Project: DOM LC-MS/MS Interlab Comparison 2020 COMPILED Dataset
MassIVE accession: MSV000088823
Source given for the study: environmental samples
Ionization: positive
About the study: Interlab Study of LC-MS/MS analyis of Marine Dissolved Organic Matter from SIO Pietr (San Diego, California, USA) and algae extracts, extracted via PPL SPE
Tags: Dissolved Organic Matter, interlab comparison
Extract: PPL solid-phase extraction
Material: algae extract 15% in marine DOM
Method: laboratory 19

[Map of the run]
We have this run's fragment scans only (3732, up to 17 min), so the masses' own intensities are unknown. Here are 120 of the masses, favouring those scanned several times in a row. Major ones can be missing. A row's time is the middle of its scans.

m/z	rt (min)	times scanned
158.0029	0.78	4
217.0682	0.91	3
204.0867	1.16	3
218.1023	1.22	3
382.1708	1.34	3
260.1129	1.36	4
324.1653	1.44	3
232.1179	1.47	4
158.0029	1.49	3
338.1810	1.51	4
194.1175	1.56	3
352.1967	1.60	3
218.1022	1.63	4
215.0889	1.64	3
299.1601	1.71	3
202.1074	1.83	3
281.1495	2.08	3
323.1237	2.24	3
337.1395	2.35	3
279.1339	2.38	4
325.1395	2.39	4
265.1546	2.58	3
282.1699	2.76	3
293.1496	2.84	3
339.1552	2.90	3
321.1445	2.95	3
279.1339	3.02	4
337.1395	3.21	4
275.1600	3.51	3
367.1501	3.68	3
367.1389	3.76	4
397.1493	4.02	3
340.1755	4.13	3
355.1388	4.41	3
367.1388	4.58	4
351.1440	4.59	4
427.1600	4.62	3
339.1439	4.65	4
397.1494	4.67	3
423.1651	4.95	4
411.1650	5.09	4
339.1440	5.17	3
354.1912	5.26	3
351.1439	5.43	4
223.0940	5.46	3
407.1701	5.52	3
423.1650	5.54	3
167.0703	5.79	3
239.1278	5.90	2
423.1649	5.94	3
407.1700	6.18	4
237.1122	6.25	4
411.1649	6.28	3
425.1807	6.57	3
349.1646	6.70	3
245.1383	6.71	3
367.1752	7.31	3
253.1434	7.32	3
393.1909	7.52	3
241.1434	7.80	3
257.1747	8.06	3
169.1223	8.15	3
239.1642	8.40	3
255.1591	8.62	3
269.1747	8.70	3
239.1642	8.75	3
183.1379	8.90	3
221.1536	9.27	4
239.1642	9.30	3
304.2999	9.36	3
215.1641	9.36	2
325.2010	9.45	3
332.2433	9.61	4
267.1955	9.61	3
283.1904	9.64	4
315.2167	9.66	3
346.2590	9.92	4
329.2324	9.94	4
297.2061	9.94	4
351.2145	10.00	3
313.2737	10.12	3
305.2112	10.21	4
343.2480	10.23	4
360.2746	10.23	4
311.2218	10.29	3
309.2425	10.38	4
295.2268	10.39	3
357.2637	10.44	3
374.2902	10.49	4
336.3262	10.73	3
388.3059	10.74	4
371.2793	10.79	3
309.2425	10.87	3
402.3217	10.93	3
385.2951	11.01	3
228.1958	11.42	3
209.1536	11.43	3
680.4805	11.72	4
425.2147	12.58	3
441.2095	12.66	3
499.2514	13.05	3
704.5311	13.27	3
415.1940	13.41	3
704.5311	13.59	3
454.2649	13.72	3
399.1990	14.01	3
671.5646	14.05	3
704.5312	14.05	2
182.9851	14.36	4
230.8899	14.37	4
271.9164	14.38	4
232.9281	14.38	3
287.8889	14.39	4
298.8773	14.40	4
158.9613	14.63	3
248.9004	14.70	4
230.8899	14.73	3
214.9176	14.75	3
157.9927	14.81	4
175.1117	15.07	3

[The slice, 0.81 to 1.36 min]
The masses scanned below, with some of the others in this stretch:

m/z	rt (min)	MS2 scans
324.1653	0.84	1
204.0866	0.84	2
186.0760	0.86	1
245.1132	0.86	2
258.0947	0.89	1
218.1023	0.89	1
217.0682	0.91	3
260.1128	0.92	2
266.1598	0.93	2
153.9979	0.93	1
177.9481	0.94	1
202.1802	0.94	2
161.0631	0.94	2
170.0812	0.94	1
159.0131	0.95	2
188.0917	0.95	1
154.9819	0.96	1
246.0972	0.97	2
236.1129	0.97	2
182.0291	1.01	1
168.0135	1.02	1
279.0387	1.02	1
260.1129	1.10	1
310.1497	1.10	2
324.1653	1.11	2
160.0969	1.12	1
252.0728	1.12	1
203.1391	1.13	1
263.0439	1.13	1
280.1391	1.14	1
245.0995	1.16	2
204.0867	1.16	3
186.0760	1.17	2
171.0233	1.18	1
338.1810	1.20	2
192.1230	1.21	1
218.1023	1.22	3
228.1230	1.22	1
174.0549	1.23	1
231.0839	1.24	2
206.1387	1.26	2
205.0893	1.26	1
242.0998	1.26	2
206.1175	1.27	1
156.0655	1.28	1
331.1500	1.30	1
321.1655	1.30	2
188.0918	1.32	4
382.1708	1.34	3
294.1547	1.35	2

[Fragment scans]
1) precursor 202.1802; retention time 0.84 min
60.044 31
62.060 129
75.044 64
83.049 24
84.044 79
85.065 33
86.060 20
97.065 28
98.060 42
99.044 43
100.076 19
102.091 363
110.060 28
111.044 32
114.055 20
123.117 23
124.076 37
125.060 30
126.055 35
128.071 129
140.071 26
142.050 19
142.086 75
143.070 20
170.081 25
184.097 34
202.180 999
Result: The ion is C11H24NO2+. Estimated probability 0.98.
Assigned peaks: 60.044 = C2H6NO+; 62.060 = C2H8NO+; 75.044 = C3H7O2+; 83.049 = C5H7O+; 84.044 = C4H6NO+; 85.065 = C5H9O+; 86.060 = C4H8NO+; 97.065 = C6H9O+; 98.060 = C5H8NO+; 99.044 = C5H7O2+; 100.076 = C5H10NO+; 102.091 = C5H12NO+; 123.117 = C9H15+; 202.180 = C11H24NO2+ precursor
Ranked candidates for C11H23NO2 [M+H]+: 4-Hydroxy-1-(2-hydroxyethyl)-2,2,6,6-tetramethylpiperidine, CC1(C)CC(O)CC(C)(C)N1CCO, p=15%; something else, p=85%

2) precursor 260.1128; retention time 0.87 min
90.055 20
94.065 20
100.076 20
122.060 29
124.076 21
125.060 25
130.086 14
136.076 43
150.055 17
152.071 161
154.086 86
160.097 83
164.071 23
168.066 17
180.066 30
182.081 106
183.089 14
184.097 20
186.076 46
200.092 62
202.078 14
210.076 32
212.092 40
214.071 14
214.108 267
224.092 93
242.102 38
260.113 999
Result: Likely formula C11H17NO6 ([M+H]+, ion C11H18NO6+). Estimated probability 0.97. Likely class: Carboxylic acids and derivatives.
Assigned peaks: 90.055 = C3H8NO2+; 94.065 = C6H8N+; 100.076 = C5H10NO+; 122.060 = C7H8NO+; 124.076 = C7H10NO+; 125.060 = C7H9O2+; 130.086 = C6H12NO2+; 136.076 = C8H10NO+; 150.055 = C8H8NO2+; 152.071 = C8H10NO2+; 154.086 = C8H12NO2+; 160.097 = C7H14NO3+; 164.071 = C9H10NO2+; 168.066 = C8H10NO3+ loss of C3H8O3; 180.066 = C9H10NO3+; 182.081 = C9H12NO3+ loss of C2H6O3; 184.097 = C9H14NO3+ loss of C2H4O3; 186.076 = C8H12NO4+ loss of C3H6O2; 200.092 = C9H14NO4+ loss of C2H4O2; 210.076 = C10H12NO4+; 212.092 = C10H14NO4+ loss of CH4O2; 214.071 = C9H12NO5+ loss of C2H6O; 214.108 = C10H16NO4+ loss of CH2O2; 224.092 = C11H14NO4+ loss of 2 H2O; 242.102 = C11H16NO5+ loss of H2O; 260.113 = C11H18NO6+ precursor

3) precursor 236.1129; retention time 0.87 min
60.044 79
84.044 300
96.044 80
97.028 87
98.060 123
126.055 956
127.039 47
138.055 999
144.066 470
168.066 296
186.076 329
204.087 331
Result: [M+H]+ of C9H17NO6; probably Methyl 2-acetamido-2-deoxy-glucopyranoside, COC1OC(CO)C(O)C(O)C1NC(C)=O or a near isomer. Estimated probability 0.78. Likely class: Organooxygen compounds.
Assigned peaks: 60.044 = C2H6NO+; 84.044 = C4H6NO+; 96.044 = C5H6NO+; 97.028 = C5H5O2+; 98.060 = C5H8NO+; 126.055 = C6H8NO2+; 127.039 = C6H7O3+; 138.055 = C7H8NO2+; 144.066 = C6H10NO3+ loss of C3H8O3; 168.066 = C8H10NO3+; 186.076 = C8H12NO4+; 204.087 = C8H14NO5+ loss of CH4O

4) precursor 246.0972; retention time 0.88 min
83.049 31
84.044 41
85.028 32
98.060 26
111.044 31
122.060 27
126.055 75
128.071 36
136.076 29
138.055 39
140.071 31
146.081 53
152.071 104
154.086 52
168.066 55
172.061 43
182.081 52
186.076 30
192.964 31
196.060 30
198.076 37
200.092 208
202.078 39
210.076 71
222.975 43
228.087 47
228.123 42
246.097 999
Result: Likely formula C10H15NO6 ([M+H]+, ion C10H16NO6+). Estimated probability 0.88.
Assigned peaks: 83.049 = C5H7O+; 84.044 = C4H6NO+; 85.028 = C4H5O2+; 98.060 = C5H8NO+; 111.044 = C6H7O2+; 122.060 = C7H8NO+; 126.055 = C6H8NO2+; 128.071 = C6H10NO2+; 136.076 = C8H10NO+; 138.055 = C7H8NO2+; 140.071 = C7H10NO2+; 146.081 = C6H12NO3+; 152.071 = C8H10NO2+ loss of C2H6O4; 154.086 = C8H12NO2+ loss of C2H4O4; 168.066 = C8H10NO3+ loss of C2H6O3; 172.061 = C7H10NO4+ loss of C3H6O2; 182.081 = C9H12NO3+ loss of CH2O2 + H2O; 186.076 = C8H12NO4+ loss of C2H4O2; 196.060 = C9H10NO4+; 198.076 = C9H12NO4+ loss of CH4O2; 200.092 = C9H14NO4+ loss of CH2O2; 210.076 = C10H12NO4+ loss of 2 H2O; 228.087 = C10H14NO5+ loss of H2O; 246.097 = C10H16NO6+ precursor
Ranked candidates for C10H15NO6 [M+H]+: Mycosporine glycine, COC1=C(NCC(=O)O)CC(O)(CO)CC1=O, p=27%; O=C(O)CCC(C(=O)O)N1CCCC1C(=O)O, p=3%; something else, p=70%

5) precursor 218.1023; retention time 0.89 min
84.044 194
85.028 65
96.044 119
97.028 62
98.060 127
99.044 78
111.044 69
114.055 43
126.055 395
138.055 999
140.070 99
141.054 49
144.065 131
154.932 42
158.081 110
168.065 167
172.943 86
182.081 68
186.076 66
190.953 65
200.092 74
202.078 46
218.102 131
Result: Appears at about the same time as scan 3, and the two masses fit one molecule, C9H17NO6, as [M+H]+ there and [M+H-H2O]+ here. That would make the ion C9H16NO5+.
Assigned peaks: 84.044 = C4H6NO+; 85.028 = C4H5O2+; 96.044 = C5H6NO+; 97.028 = C5H5O2+; 98.060 = C5H8NO+; 99.044 = C5H7O2+; 111.044 = C6H7O2+; 114.055 = C5H8NO2+; 126.055 = C6H8NO2+ loss of C3H8O3; 138.055 = C7H8NO2+; 140.070 = C7H10NO2+ loss of C2H6O3; 141.054 = C7H9O3+ loss of C2H7NO2; 144.065 = C6H10NO3+ loss of C3H6O2; 158.081 = C7H12NO3+ loss of C2H4O2; 168.065 = C8H10NO3+; 182.081 = C9H12NO3+ loss of 2 H2O; 186.076 = C8H12NO4+ loss of CH4O; 200.092 = C9H14NO4+ loss of H2O; 218.102 = C9H16NO5+ precursor

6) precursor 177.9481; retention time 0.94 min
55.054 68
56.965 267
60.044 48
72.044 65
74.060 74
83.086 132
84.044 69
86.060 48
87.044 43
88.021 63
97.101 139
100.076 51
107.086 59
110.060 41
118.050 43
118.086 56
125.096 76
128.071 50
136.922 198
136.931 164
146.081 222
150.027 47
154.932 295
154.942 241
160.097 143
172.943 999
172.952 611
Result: No confident match or formula.

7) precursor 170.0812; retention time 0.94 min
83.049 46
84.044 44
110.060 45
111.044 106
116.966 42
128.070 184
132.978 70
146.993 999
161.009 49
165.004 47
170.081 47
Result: The ion is C8H12NO3+. Some main peaks are unassigned, so the spectrum may be mixed.

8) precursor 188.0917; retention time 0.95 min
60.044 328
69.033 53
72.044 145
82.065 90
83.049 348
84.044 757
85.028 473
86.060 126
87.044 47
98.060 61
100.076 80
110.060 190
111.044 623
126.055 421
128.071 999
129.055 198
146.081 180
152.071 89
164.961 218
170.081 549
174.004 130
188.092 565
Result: The ion is C8H14NO4+. Estimated probability 1.00.
Assigned peaks: 60.044 = C2H6NO+; 69.033 = C4H5O+; 72.044 = C3H6NO+; 82.065 = C5H8N+; 83.049 = C5H7O+; 84.044 = C4H6NO+; 85.028 = C4H5O2+; 86.060 = C4H8NO+; 87.044 = C4H7O2+; 98.060 = C5H8NO+ loss of C3H6O3; 100.076 = C5H10NO+ loss of C3H4O3; 110.060 = C6H8NO+ loss of C2H6O3; 111.044 = C6H7O2+ loss of C2H7NO2; 126.055 = C6H8NO2+ loss of C2H6O2; 128.071 = C6H10NO2+ loss of C2H4O2; 129.055 = C6H9O3+ loss of C2H5NO; 146.081 = C6H12NO3+ loss of C2H2O; 152.071 = C8H10NO2+ loss of 2 H2O; 170.081 = C8H12NO3+ loss of H2O; 188.092 = C8H14NO4+ precursor

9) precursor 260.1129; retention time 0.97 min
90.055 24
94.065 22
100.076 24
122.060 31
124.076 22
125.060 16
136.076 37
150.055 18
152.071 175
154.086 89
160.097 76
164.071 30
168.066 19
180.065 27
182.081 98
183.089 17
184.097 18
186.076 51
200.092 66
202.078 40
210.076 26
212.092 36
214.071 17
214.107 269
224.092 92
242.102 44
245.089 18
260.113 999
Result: The ion is C11H18NO6+. Estimated probability 1.00.
Assigned peaks: 90.055 = C3H8NO2+; 94.065 = C6H8N+; 100.076 = C5H10NO+; 122.060 = C7H8NO+; 124.076 = C7H10NO+; 125.060 = C7H9O2+; 136.076 = C8H10NO+; 150.055 = C8H8NO2+; 152.071 = C8H10NO2+; 154.086 = C8H12NO2+; 160.097 = C7H14NO3+; 164.071 = C9H10NO2+; 168.066 = C8H10NO3+ loss of C3H8O3; 180.065 = C9H10NO3+; 182.081 = C9H12NO3+ loss of C2H6O3; 184.097 = C9H14NO3+ loss of C2H4O3; 186.076 = C8H12NO4+ loss of C3H6O2; 200.092 = C9H14NO4+ loss of C2H4O2; 210.076 = C10H12NO4+; 212.092 = C10H14NO4+ loss of CH4O2; 214.071 = C9H12NO5+ loss of C2H6O; 214.107 = C10H16NO4+ loss of CH2O2; 224.092 = C11H14NO4+ loss of 2 H2O; 242.102 = C11H16NO5+ loss of H2O; 260.113 = C11H18NO6+ precursor

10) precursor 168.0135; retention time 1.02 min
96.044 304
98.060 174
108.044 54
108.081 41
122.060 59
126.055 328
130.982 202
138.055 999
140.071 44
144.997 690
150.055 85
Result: Likely inorganic or metal-containing ion. A better scan would help confirm this. Estimated probability 0.78.

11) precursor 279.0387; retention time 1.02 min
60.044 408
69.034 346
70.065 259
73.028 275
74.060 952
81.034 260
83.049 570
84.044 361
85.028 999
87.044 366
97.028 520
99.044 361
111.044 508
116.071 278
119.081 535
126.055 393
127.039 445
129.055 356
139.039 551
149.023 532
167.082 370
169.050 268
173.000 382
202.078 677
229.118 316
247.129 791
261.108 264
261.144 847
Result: Low-mass fragments fit 169.050 C8H9O4+, 167.082 C8H11N2O2+, 139.039 C7H7O3+, 129.055 C6H9O3+, 127.039 C6H7O3+, 126.055 C6H8NO2+, 119.081 C4H11N2O2+, 116.071 C5H10NO2+, 111.044 C6H7O2+, 99.044 C5H7O2+, 97.028 C5H5O2+, 87.044 C4H7O2+, 85.028 C4H5O2+, 84.044 C4H6NO+, 83.049 C5H7O+, 81.034 C5H5O+, 74.060 C3H8NO+, 73.028 C3H5O2+, 70.065 C4H8N+, 69.034 C4H5O+, 60.044 C2H6NO+.

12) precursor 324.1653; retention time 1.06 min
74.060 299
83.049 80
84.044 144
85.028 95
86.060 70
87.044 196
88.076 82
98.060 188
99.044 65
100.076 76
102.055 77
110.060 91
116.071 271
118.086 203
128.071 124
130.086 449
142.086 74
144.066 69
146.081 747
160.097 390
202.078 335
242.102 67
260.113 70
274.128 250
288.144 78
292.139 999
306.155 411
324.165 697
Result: The ion is C13H26NO8+. Estimated probability 1.00.
Assigned peaks: 74.060 = C3H8NO+; 83.049 = C5H7O+; 84.044 = C4H6NO+; 85.028 = C4H5O2+; 86.060 = C4H8NO+; 87.044 = C4H7O2+; 88.076 = C4H10NO+; 98.060 = C5H8NO+; 99.044 = C5H7O2+; 100.076 = C5H10NO+; 102.055 = C4H8NO2+; 110.060 = C6H8NO+; 116.071 = C5H10NO2+; 118.086 = C5H12NO2+; 128.071 = C6H10NO2+; 130.086 = C6H12NO2+; 142.086 = C7H12NO2+; 144.066 = C6H10NO3+; 146.081 = C6H12NO3+; 160.097 = C7H14NO3+; 242.102 = C11H16NO5+; 260.113 = C11H18NO6+; 274.128 = C12H20NO6+; 288.144 = C13H22NO6+ loss of 2 H2O; 292.139 = C12H22NO7+ loss of CH4O; 306.155 = C13H24NO7+ loss of H2O; 324.165 = C13H26NO8+ precursor

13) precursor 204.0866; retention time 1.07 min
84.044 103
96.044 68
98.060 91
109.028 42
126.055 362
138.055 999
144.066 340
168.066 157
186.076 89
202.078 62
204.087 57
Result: The ion is C8H14NO5+. May be an in-source fragment. Estimated probability 1.00.
Assigned peaks: 84.044 = C4H6NO+; 96.044 = C5H6NO+; 98.060 = C5H8NO+; 109.028 = C6H5O2+; 126.055 = C6H8NO2+ loss of C2H6O3; 138.055 = C7H8NO2+; 144.066 = C6H10NO3+ loss of C2H4O2; 168.066 = C8H10NO3+ loss of 2 H2O; 186.076 = C8H12NO4+ loss of H2O; 204.087 = C8H14NO5+ precursor

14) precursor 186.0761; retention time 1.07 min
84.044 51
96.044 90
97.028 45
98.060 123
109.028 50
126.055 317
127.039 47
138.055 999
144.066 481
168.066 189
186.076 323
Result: The ion is C8H12NO4+. May be an in-source fragment. Estimated probability 1.00.
Assigned peaks: 84.044 = C4H6NO+; 96.044 = C5H6NO+ loss of C3H6O3; 97.028 = C5H5O2+ loss of C3H7NO2; 98.060 = C5H8NO+ loss of C3H4O3; 109.028 = C6H5O2+ loss of C2H7NO2; 126.055 = C6H8NO2+ loss of C2H4O2; 127.039 = C6H7O3+ loss of C2H5NO; 138.055 = C7H8NO2+ loss of CH4O2; 144.066 = C6H10NO3+ loss of C2H2O; 168.066 = C8H10NO3+ loss of H2O; 186.076 = C8H12NO4+ precursor

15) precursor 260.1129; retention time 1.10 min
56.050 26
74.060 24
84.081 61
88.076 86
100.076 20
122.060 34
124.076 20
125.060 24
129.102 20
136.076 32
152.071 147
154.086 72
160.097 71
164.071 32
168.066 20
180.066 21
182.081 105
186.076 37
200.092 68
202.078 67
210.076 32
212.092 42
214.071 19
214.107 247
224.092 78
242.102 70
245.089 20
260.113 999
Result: Likely formula C11H17NO6 ([M+H]+, ion C11H18NO6+). Estimated probability 0.95.
Assigned peaks: 56.050 = C3H6N+; 74.060 = C3H8NO+; 84.081 = C5H10N+; 88.076 = C4H10NO+; 100.076 = C5H10NO+; 122.060 = C7H8NO+; 124.076 = C7H10NO+; 125.060 = C7H9O2+; 136.076 = C8H10NO+; 152.071 = C8H10NO2+; 154.086 = C8H12NO2+; 160.097 = C7H14NO3+; 164.071 = C9H10NO2+; 168.066 = C8H10NO3+ loss of C3H8O3; 180.066 = C9H10NO3+; 182.081 = C9H12NO3+ loss of C2H6O3; 186.076 = C8H12NO4+ loss of C3H6O2; 200.092 = C9H14NO4+ loss of C2H4O2; 210.076 = C10H12NO4+; 212.092 = C10H14NO4+ loss of CH4O2; 214.071 = C9H12NO5+ loss of C2H6O; 214.107 = C10H16NO4+ loss of CH2O2; 224.092 = C11H14NO4+ loss of 2 H2O; 242.102 = C11H16NO5+ loss of H2O; 260.113 = C11H18NO6+ precursor

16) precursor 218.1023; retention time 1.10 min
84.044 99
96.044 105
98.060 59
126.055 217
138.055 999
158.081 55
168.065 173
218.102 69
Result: The ion is C9H16NO5+. May be an in-source fragment. Estimated probability 1.00.
Assigned peaks: 84.044 = C4H6NO+; 96.044 = C5H6NO+; 98.060 = C5H8NO+; 126.055 = C6H8NO2+ loss of C3H8O3; 138.055 = C7H8NO2+; 158.081 = C7H12NO3+ loss of C2H4O2; 168.065 = C8H10NO3+; 218.102 = C9H16NO5+ precursor

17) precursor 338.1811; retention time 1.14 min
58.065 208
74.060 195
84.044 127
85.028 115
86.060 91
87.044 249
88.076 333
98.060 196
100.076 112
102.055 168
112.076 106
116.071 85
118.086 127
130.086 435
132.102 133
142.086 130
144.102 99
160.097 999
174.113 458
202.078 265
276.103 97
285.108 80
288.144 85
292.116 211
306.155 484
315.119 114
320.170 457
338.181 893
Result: The ion is C14H28NO8+. Estimated probability 0.99.
Assigned peaks: 58.065 = C3H8N+; 74.060 = C3H8NO+; 84.044 = C4H6NO+; 85.028 = C4H5O2+; 86.060 = C4H8NO+; 87.044 = C4H7O2+; 88.076 = C4H10NO+; 98.060 = C5H8NO+; 100.076 = C5H10NO+; 102.055 = C4H8NO2+; 112.076 = C6H10NO+; 116.071 = C5H10NO2+; 118.086 = C5H12NO2+; 130.086 = C6H12NO2+; 132.102 = C6H14NO2+; 142.086 = C7H12NO2+; 144.102 = C7H14NO2+; 160.097 = C7H14NO3+; 174.113 = C8H16NO3+; 288.144 = C13H22NO6+; 306.155 = C13H24NO7+ loss of CH4O; 320.170 = C14H26NO7+ loss of H2O; 338.181 = C14H28NO8+ precursor

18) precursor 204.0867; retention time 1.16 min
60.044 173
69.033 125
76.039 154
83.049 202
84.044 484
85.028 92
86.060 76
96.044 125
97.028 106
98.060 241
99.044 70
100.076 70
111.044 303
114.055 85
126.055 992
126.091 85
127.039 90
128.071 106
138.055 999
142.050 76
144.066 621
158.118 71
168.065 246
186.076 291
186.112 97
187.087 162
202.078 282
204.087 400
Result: The ion is C8H14NO5+. Estimated probability 1.00.
Assigned peaks: 60.044 = C2H6NO+; 69.033 = C4H5O+; 76.039 = C2H6NO2+; 83.049 = C5H7O+; 84.044 = C4H6NO+; 85.028 = C4H5O2+; 86.060 = C4H8NO+; 96.044 = C5H6NO+; 97.028 = C5H5O2+; 98.060 = C5H8NO+; 99.044 = C5H7O2+; 100.076 = C5H10NO+; 111.044 = C6H7O2+ loss of C2H7NO3; 114.055 = C5H8NO2+ loss of C3H6O3; 126.055 = C6H8NO2+ loss of C2H6O3; 126.091 = C7H12NO+ loss of CH2O4; 127.039 = C6H7O3+ loss of C2H7NO2; 128.071 = C6H10NO2+ loss of C2H4O3; 138.055 = C7H8NO2+; 142.050 = C6H8NO3+ loss of C2H6O2; 144.066 = C6H10NO3+ loss of C2H4O2; 168.065 = C8H10NO3+ loss of 2 H2O; 186.076 = C8H12NO4+ loss of H2O; 204.087 = C8H14NO5+ precursor

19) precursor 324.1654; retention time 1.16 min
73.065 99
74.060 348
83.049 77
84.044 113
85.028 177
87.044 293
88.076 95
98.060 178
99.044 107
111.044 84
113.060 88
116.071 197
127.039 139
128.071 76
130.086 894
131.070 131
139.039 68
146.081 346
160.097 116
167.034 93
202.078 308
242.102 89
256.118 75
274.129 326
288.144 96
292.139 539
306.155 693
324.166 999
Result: Likely formula C13H25NO8 ([M+H]+, ion C13H26NO8+). Estimated probability 0.95. Likely class: Organooxygen compounds.
Assigned peaks: 73.065 = C4H9O+; 74.060 = C3H8NO+; 83.049 = C5H7O+; 84.044 = C4H6NO+; 85.028 = C4H5O2+; 87.044 = C4H7O2+; 88.076 = C4H10NO+; 98.060 = C5H8NO+; 99.044 = C5H7O2+; 111.044 = C6H7O2+; 113.060 = C6H9O2+; 116.071 = C5H10NO2+; 127.039 = C6H7O3+; 128.071 = C6H10NO2+; 130.086 = C6H12NO2+; 131.070 = C6H11O3+; 139.039 = C7H7O3+; 146.081 = C6H12NO3+; 160.097 = C7H14NO3+; 167.034 = C8H7O4+; 242.102 = C11H16NO5+; 256.118 = C12H18NO5+; 274.129 = C12H20NO6+; 288.144 = C13H22NO6+ loss of 2 H2O; 292.139 = C12H22NO7+ loss of CH4O; 306.155 = C13H24NO7+ loss of H2O; 324.166 = C13H26NO8+ precursor

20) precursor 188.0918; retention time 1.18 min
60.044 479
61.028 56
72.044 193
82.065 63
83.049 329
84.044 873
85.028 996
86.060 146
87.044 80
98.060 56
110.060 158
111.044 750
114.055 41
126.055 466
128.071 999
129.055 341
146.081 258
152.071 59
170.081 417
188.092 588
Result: The ion is C8H14NO4+. Estimated probability 1.00.
Assigned peaks: 60.044 = C2H6NO+; 61.028 = C2H5O2+; 72.044 = C3H6NO+; 82.065 = C5H8N+; 83.049 = C5H7O+; 84.044 = C4H6NO+; 85.028 = C4H5O2+; 86.060 = C4H8NO+; 87.044 = C4H7O2+; 98.060 = C5H8NO+ loss of C3H6O3; 110.060 = C6H8NO+ loss of C2H6O3; 111.044 = C6H7O2+ loss of C2H7NO2; 114.055 = C5H8NO2+ loss of C3H6O2; 126.055 = C6H8NO2+ loss of C2H6O2; 128.071 = C6H10NO2+ loss of C2H4O2; 129.055 = C6H9O3+ loss of C2H5NO; 146.081 = C6H12NO3+ loss of C2H2O; 152.071 = C8H10NO2+ loss of 2 H2O; 170.081 = C8H12NO3+ loss of H2O; 188.092 = C8H14NO4+ precursor

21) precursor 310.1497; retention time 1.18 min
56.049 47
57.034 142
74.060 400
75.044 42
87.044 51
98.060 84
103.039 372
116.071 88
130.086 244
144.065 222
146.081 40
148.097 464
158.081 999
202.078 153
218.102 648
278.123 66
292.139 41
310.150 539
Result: The ion is C12H24NO8+. Estimated probability 0.97.
Assigned peaks: 56.049 = C3H6N+; 57.034 = C3H5O+; 74.060 = C3H8NO+; 75.044 = C3H7O2+; 87.044 = C4H7O2+; 98.060 = C5H8NO+; 103.039 = C4H7O3+; 116.071 = C5H10NO2+; 130.086 = C6H12NO2+; 144.065 = C6H10NO3+; 146.081 = C6H12NO3+; 148.097 = C6H14NO3+; 158.081 = C7H12NO3+; 218.102 = C9H16NO5+ loss of C3H8O3; 278.123 = C11H20NO7+ loss of CH4O; 292.139 = C12H22NO7+ loss of H2O; 310.150 = C12H24NO8+ precursor

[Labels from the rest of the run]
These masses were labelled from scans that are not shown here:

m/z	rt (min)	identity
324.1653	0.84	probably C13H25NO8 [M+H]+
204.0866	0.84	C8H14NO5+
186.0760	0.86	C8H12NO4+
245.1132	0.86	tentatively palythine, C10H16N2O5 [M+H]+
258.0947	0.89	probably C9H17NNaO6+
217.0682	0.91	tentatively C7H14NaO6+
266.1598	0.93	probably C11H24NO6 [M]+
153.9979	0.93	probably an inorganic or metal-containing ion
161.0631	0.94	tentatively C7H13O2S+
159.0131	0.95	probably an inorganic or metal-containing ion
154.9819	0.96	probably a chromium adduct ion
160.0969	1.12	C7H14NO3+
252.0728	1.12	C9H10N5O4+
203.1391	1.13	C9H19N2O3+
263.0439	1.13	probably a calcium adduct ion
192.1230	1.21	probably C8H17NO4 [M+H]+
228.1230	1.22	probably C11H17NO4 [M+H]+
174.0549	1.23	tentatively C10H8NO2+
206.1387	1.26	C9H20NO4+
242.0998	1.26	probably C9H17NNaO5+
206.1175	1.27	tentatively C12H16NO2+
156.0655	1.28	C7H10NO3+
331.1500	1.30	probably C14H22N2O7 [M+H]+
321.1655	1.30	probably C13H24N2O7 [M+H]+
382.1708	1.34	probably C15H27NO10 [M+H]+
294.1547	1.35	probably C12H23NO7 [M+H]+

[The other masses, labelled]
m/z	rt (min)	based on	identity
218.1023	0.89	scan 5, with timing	probably [M+H-H2O]+ of the molecule that gives 236.1129 (likely Methyl 2-acetamido-2-deoxy-glucopyranoside or an isomer)
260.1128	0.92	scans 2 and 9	probably C11H17NO6 [M+H]+
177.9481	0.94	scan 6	unlabelled
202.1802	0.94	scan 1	C11H24NO2+
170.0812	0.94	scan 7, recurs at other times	probably C8H12NO3+ (the spectrum may be mixed) (perhaps background, or a peak's tail)
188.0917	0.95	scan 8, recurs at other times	C8H14NO4+ (perhaps background, or a peak's tail)
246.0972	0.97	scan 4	probably C10H15NO6 [M+H]+
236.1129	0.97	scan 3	likely Methyl 2-acetamido-2-deoxy-glucopyranoside or an isomer, C9H17NO6 [M+H]+
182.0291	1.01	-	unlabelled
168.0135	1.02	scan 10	probably an inorganic or metal-containing ion
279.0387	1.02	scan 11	unlabelled
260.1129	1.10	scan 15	probably C11H17NO6 [M+H]+
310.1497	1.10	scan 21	C12H24NO8+
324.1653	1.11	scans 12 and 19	probably C13H25NO8 [M+H]+
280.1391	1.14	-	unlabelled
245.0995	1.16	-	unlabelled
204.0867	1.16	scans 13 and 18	C8H14NO5+
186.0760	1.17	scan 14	C8H12NO4+
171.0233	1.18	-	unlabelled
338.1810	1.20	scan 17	C14H28NO8+
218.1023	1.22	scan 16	C9H16NO5+
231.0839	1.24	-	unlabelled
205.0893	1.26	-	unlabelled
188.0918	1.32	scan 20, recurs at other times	C8H14NO4+ (perhaps background, or a peak's tail)

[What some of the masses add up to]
- At 0.97 min, 2 masses probably come from one molecule, likely Methyl 2-acetamido-2-deoxy-glucopyranoside or an isomer (C9H17NO6): 236.1129 [M+H]+ and 218.1023 [M+H-H2O]+.